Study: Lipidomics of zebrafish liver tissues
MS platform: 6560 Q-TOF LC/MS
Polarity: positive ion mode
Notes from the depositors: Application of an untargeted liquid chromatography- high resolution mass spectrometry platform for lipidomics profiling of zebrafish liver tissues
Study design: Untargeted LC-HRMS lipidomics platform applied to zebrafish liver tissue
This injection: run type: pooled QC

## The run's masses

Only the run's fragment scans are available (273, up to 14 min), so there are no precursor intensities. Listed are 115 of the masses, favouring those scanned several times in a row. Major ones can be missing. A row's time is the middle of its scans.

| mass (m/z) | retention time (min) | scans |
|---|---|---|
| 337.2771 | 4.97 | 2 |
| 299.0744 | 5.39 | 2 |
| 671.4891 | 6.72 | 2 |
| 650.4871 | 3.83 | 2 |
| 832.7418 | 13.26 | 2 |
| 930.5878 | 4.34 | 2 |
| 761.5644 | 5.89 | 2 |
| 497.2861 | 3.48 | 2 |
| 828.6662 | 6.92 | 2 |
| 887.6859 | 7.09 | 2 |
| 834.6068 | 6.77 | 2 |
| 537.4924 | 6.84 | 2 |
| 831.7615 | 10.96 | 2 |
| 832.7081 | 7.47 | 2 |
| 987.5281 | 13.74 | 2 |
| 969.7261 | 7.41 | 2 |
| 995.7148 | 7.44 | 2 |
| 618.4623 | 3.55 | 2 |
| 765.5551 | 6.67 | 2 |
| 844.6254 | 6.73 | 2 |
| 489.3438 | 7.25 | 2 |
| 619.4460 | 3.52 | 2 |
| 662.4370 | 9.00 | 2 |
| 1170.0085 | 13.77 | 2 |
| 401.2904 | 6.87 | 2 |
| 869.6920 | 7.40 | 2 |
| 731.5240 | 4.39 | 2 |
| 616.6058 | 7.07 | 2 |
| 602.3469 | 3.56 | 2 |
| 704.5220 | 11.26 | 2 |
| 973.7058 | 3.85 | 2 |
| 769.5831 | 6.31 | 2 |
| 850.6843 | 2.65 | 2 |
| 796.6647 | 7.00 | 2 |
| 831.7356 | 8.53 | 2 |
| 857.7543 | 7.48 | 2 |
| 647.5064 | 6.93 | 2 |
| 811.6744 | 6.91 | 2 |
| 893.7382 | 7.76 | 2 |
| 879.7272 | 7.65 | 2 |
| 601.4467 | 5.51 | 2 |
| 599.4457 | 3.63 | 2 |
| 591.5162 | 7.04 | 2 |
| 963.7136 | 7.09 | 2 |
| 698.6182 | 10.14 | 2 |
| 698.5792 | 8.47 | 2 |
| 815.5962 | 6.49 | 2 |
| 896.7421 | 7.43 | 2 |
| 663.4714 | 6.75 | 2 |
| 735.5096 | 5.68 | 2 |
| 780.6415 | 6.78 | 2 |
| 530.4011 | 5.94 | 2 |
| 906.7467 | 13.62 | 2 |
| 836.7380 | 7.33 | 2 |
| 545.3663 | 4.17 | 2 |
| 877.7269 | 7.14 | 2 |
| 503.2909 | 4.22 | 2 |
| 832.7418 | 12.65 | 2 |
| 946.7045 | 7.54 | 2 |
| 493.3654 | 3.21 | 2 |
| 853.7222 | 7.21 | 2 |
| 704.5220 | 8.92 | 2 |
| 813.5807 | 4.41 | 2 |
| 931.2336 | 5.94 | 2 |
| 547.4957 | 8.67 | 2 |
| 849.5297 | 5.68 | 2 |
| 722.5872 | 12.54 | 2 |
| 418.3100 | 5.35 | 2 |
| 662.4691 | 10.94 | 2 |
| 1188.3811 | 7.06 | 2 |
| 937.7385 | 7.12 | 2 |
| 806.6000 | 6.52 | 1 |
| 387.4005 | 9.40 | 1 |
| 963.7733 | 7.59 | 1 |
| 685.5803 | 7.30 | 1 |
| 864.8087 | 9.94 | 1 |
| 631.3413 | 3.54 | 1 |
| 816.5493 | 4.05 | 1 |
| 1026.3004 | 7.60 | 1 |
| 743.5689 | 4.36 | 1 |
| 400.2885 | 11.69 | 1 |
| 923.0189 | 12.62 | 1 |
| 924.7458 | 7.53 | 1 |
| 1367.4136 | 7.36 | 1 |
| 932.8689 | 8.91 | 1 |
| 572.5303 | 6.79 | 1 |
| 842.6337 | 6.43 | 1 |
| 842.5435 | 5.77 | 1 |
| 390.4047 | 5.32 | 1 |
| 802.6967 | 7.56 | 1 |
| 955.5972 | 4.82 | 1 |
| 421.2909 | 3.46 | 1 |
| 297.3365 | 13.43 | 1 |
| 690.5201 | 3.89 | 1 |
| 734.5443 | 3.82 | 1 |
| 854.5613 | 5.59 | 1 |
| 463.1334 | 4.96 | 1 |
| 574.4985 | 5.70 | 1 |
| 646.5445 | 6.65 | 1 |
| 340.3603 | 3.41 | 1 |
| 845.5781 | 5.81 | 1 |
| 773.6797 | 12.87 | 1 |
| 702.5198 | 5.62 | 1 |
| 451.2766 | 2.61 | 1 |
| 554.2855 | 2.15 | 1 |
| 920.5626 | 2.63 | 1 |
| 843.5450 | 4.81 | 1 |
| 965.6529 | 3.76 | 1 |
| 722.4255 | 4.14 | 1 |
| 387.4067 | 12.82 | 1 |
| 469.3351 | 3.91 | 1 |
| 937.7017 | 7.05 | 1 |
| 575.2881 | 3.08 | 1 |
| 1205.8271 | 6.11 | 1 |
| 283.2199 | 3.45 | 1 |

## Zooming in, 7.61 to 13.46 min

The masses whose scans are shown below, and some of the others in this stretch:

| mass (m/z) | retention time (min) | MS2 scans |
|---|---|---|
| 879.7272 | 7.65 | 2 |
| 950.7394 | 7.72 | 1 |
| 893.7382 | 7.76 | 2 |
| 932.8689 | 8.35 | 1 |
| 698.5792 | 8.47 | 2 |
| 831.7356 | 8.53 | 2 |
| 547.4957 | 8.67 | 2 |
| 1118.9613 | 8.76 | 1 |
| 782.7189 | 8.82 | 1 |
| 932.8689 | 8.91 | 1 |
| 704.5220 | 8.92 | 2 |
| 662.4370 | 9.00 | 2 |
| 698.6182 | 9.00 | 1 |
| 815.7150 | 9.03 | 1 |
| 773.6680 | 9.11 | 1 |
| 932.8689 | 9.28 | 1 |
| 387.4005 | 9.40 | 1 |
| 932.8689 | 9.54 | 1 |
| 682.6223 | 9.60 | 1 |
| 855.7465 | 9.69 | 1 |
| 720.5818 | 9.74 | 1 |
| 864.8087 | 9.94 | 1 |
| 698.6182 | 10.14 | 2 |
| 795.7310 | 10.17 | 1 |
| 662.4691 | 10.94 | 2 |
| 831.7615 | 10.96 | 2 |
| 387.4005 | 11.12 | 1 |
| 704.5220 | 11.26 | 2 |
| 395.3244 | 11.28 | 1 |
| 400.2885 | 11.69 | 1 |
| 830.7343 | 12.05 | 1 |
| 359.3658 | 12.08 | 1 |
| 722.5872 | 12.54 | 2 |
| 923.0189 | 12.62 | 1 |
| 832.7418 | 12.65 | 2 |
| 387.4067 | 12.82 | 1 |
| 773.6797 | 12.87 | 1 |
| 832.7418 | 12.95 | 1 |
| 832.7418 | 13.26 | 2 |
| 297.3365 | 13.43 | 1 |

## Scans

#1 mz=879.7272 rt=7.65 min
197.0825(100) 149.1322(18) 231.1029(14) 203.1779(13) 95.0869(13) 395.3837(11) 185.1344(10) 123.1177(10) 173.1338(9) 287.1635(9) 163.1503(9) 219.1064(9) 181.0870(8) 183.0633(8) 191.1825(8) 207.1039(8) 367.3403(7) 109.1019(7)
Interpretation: By mass alone: 149.1322 C11H17+, 123.1177 C9H15+, 109.1019 C8H13+.

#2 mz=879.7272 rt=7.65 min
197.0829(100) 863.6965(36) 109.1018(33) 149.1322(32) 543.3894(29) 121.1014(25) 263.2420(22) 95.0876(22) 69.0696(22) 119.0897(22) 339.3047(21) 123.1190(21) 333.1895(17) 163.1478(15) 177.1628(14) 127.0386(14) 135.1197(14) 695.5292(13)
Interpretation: By mass alone: 163.1478 C12H19+, 149.1322 C11H17+, 121.1014 C9H13+, 109.1018 C8H13+, 69.0696 C5H9+.

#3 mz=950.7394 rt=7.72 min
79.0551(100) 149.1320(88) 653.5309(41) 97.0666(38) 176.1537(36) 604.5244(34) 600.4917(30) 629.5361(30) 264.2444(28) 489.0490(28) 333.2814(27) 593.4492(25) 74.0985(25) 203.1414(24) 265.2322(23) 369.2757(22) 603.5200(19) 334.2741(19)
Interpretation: By mass alone: 149.1320 C11H17+, 79.0551 C6H7+.

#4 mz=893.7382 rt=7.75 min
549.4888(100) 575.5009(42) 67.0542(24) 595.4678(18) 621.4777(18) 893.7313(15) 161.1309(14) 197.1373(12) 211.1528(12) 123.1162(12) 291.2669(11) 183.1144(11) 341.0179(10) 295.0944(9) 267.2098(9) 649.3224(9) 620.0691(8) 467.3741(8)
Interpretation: By mass alone: 123.1162 C9H15+, 67.0542 C5H7+.

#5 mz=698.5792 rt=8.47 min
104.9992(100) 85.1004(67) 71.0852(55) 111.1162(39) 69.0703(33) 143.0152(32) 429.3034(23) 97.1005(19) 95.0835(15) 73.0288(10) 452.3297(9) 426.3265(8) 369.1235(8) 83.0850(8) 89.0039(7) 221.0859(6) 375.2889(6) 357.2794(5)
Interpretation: By mass alone: 111.1162 C8H15+, 97.1005 C7H13+, 85.1004 C6H13+, 83.0850 C6H11+, 73.0288 C3H5O2+, 71.0852 C5H11+, 69.0703 C5H9+.

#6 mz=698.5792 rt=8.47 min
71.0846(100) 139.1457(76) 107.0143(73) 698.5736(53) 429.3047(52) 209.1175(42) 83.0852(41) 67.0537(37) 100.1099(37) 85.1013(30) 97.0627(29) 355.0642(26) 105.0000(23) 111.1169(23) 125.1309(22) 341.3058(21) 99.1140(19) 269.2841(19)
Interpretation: By mass alone: 111.1169 C8H15+, 85.1013 C6H13+, 83.0852 C6H11+, 71.0846 C5H11+, 67.0537 C5H7+.

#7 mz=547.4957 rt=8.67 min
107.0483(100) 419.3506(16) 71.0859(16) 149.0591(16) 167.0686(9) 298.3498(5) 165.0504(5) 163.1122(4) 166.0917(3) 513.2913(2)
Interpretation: By mass alone: 71.0859 C5H11+. Formula candidates: C32H67O6+ 0.31.

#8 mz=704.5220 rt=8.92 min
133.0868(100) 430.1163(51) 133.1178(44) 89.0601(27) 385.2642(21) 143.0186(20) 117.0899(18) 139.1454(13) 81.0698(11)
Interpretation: Ion C34H74NO13+, likely [M+NH4]+ of C34H70O13; structure open.
Structure candidates for C34H70O13 [M+NH4]+, most likely first:
CCCCCCCCCCOCCOCCOCCOCCOCCOCCOCCOCCOCCOCCOCCOCCO 0.11
CC(C)CCOCCOCCOCCOCCOCCOCCOCCOCCOCCOCCOCCOCCOCCC(C)C 0.04
CCCCCOCCOCCOCCOCCOCCOCCOCCOCCOCCOCCOCCOCCOCCCCC 0.04
none of these 0.81
Peak formulas, by exact mass:
81.0698 = C6H9+
89.0601 = C4H9O2+
117.0899 = C6H13O2+
133.0868 = C6H13O3+

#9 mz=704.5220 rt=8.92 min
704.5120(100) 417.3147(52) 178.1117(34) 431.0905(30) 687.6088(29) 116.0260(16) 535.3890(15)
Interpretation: Ion formula probably C34H74NO13+. This scan alone may not settle the call.

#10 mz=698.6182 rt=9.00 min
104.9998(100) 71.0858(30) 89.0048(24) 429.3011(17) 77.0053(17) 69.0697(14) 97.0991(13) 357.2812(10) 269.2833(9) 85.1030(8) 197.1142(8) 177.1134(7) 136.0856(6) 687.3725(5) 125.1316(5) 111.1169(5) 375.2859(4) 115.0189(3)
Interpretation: By mass alone: 125.1316 C9H17+, 111.1169 C8H15+, 71.0858 C5H11+, 69.0697 C5H9+.

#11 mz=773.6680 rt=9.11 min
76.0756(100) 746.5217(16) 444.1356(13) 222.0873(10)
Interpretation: Tentatively the lipid HexCer 38:1;O2 (C44H85NO8, [M+NH4]+).
Peak formulas, by exact mass:
76.0756 = C3H10NO+
222.0873 = C12H14O4+•

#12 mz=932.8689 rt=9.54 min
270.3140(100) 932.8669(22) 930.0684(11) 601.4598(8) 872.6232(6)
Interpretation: Ion formula probably C59H114NO6+.
Peak formulas, by exact mass:
270.3140 = C18H40N+
932.8669 = precursor

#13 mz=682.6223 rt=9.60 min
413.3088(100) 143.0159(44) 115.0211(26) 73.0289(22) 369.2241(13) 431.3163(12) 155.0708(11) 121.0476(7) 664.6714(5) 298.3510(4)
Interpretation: By mass alone: 155.0708 C8H11O3+, 73.0289 C3H5O2+. Formula candidates: C42H84NO3S+ 0.08.

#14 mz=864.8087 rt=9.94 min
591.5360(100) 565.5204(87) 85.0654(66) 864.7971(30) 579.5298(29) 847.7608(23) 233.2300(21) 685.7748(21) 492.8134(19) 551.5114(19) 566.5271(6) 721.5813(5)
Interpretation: Ion C54H106NO6+, likely [M+NH4]+ of C54H102O6; structure open.
Peak formulas, by exact mass:
85.0654 = C5H9O+
565.5204 = C36H69O4+
591.5360 = C38H71O4+
864.7971 = precursor

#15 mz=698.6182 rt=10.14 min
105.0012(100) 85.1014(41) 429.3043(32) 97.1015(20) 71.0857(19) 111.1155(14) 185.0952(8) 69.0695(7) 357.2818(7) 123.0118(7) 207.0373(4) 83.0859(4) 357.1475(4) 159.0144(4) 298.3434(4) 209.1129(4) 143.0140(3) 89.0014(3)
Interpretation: By mass alone: 97.1015 C7H13+, 85.1014 C6H13+, 71.0857 C5H11+, 69.0695 C5H9+.

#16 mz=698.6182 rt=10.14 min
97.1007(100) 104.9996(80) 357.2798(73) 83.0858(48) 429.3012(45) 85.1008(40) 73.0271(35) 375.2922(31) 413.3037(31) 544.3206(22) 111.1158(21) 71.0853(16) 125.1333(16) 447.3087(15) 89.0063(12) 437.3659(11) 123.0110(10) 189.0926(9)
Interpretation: By mass alone: 125.1333 C9H17+, 111.1158 C8H15+, 97.1007 C7H13+, 85.1008 C6H13+, 83.0858 C6H11+, 71.0853 C5H11+.

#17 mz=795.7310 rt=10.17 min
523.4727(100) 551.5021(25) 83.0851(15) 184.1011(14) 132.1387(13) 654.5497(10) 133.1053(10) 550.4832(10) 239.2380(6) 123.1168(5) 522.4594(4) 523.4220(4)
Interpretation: By mass alone: 132.1387 C7H18NO+, 123.1168 C9H15+, 83.0851 C6H11+.

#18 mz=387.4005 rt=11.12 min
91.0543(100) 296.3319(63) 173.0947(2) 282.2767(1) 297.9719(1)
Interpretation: Ion formula probably C28H51+.
Peak formulas, by exact mass:
91.0543 = C7H7+

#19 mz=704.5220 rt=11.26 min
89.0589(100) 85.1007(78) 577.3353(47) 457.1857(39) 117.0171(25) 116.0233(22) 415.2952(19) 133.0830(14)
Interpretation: Ion C34H74NO13+, likely [M+NH4]+ of C34H70O13; structure open.
Structure candidates for C34H70O13 [M+NH4]+, most likely first:
CCCCCCCCCCOCCOCCOCCOCCOCCOCCOCCOCCOCCOCCOCCOCCO 0.11
CCCCCCOCCOCCOCCOCCOCCOCCOCCOCCOCCOCCOCCOCCOCCCC 0.04
CC(C)CCOCCOCCOCCOCCOCCOCCOCCOCCOCCOCCOCCOCCOCCC(C)C 0.04
none of these 0.81
Peak formulas, by exact mass:
85.1007 = C6H13+
89.0589 = C4H9O2+
117.0171 = C4H5O4+

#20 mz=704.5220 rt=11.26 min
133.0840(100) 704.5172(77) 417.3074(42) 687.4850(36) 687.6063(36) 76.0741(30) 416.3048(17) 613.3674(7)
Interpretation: Ion formula probably C34H74NO13+. This scan alone may not settle the call.

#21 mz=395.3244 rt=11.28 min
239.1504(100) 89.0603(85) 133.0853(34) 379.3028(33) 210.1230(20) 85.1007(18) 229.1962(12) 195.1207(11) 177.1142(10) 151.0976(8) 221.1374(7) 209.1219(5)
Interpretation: By mass alone: 89.0603 C4H9O2+, 85.1007 C6H13+. Commonly read as 89.0603 (polyethylene glycol unit), though other structures fit.

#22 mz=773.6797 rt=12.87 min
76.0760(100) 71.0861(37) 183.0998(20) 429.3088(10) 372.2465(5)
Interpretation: By mass alone: 76.0760 C3H10NO+, 71.0861 C5H11+.

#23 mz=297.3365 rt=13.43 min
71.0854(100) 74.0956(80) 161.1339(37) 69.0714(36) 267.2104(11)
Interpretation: By mass alone: 74.0956 C4H12N+, 71.0854 C5H11+.

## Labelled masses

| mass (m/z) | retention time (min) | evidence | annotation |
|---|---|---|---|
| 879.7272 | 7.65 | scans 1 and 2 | unknown |
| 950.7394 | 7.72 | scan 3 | unknown |
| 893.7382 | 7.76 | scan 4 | unknown |
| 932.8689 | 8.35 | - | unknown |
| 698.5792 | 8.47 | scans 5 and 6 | unknown |
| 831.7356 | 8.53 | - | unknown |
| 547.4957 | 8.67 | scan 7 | unknown |
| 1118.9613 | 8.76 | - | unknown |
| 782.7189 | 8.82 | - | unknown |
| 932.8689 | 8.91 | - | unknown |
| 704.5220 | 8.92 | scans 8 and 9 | probably C34H70O13 [M+NH4]+ |
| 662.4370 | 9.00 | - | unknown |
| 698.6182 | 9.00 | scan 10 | unknown |
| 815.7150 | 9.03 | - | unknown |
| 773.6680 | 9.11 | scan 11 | tentatively HexCer 38:1;O2, C44H85NO8 [M+NH4]+ |
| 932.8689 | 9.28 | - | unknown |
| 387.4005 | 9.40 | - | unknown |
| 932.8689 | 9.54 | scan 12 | tentatively C59H114NO6+ |
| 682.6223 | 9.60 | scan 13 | unknown |
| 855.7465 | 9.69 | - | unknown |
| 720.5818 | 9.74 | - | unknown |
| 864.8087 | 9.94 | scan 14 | probably C54H102O6 [M+NH4]+ |
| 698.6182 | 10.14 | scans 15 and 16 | unknown |
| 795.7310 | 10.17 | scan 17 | unknown |
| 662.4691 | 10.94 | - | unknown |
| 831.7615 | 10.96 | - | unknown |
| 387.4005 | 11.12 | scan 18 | tentatively C28H51+ |
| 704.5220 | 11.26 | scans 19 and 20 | probably C34H70O13 [M+NH4]+ |
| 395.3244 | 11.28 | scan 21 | unknown |
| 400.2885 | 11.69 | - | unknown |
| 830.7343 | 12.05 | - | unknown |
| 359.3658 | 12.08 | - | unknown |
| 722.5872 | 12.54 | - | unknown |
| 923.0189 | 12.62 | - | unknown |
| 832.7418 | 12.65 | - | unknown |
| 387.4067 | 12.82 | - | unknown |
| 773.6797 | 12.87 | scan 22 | unknown |
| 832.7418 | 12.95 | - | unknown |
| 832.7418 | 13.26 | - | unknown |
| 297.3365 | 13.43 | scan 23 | unknown |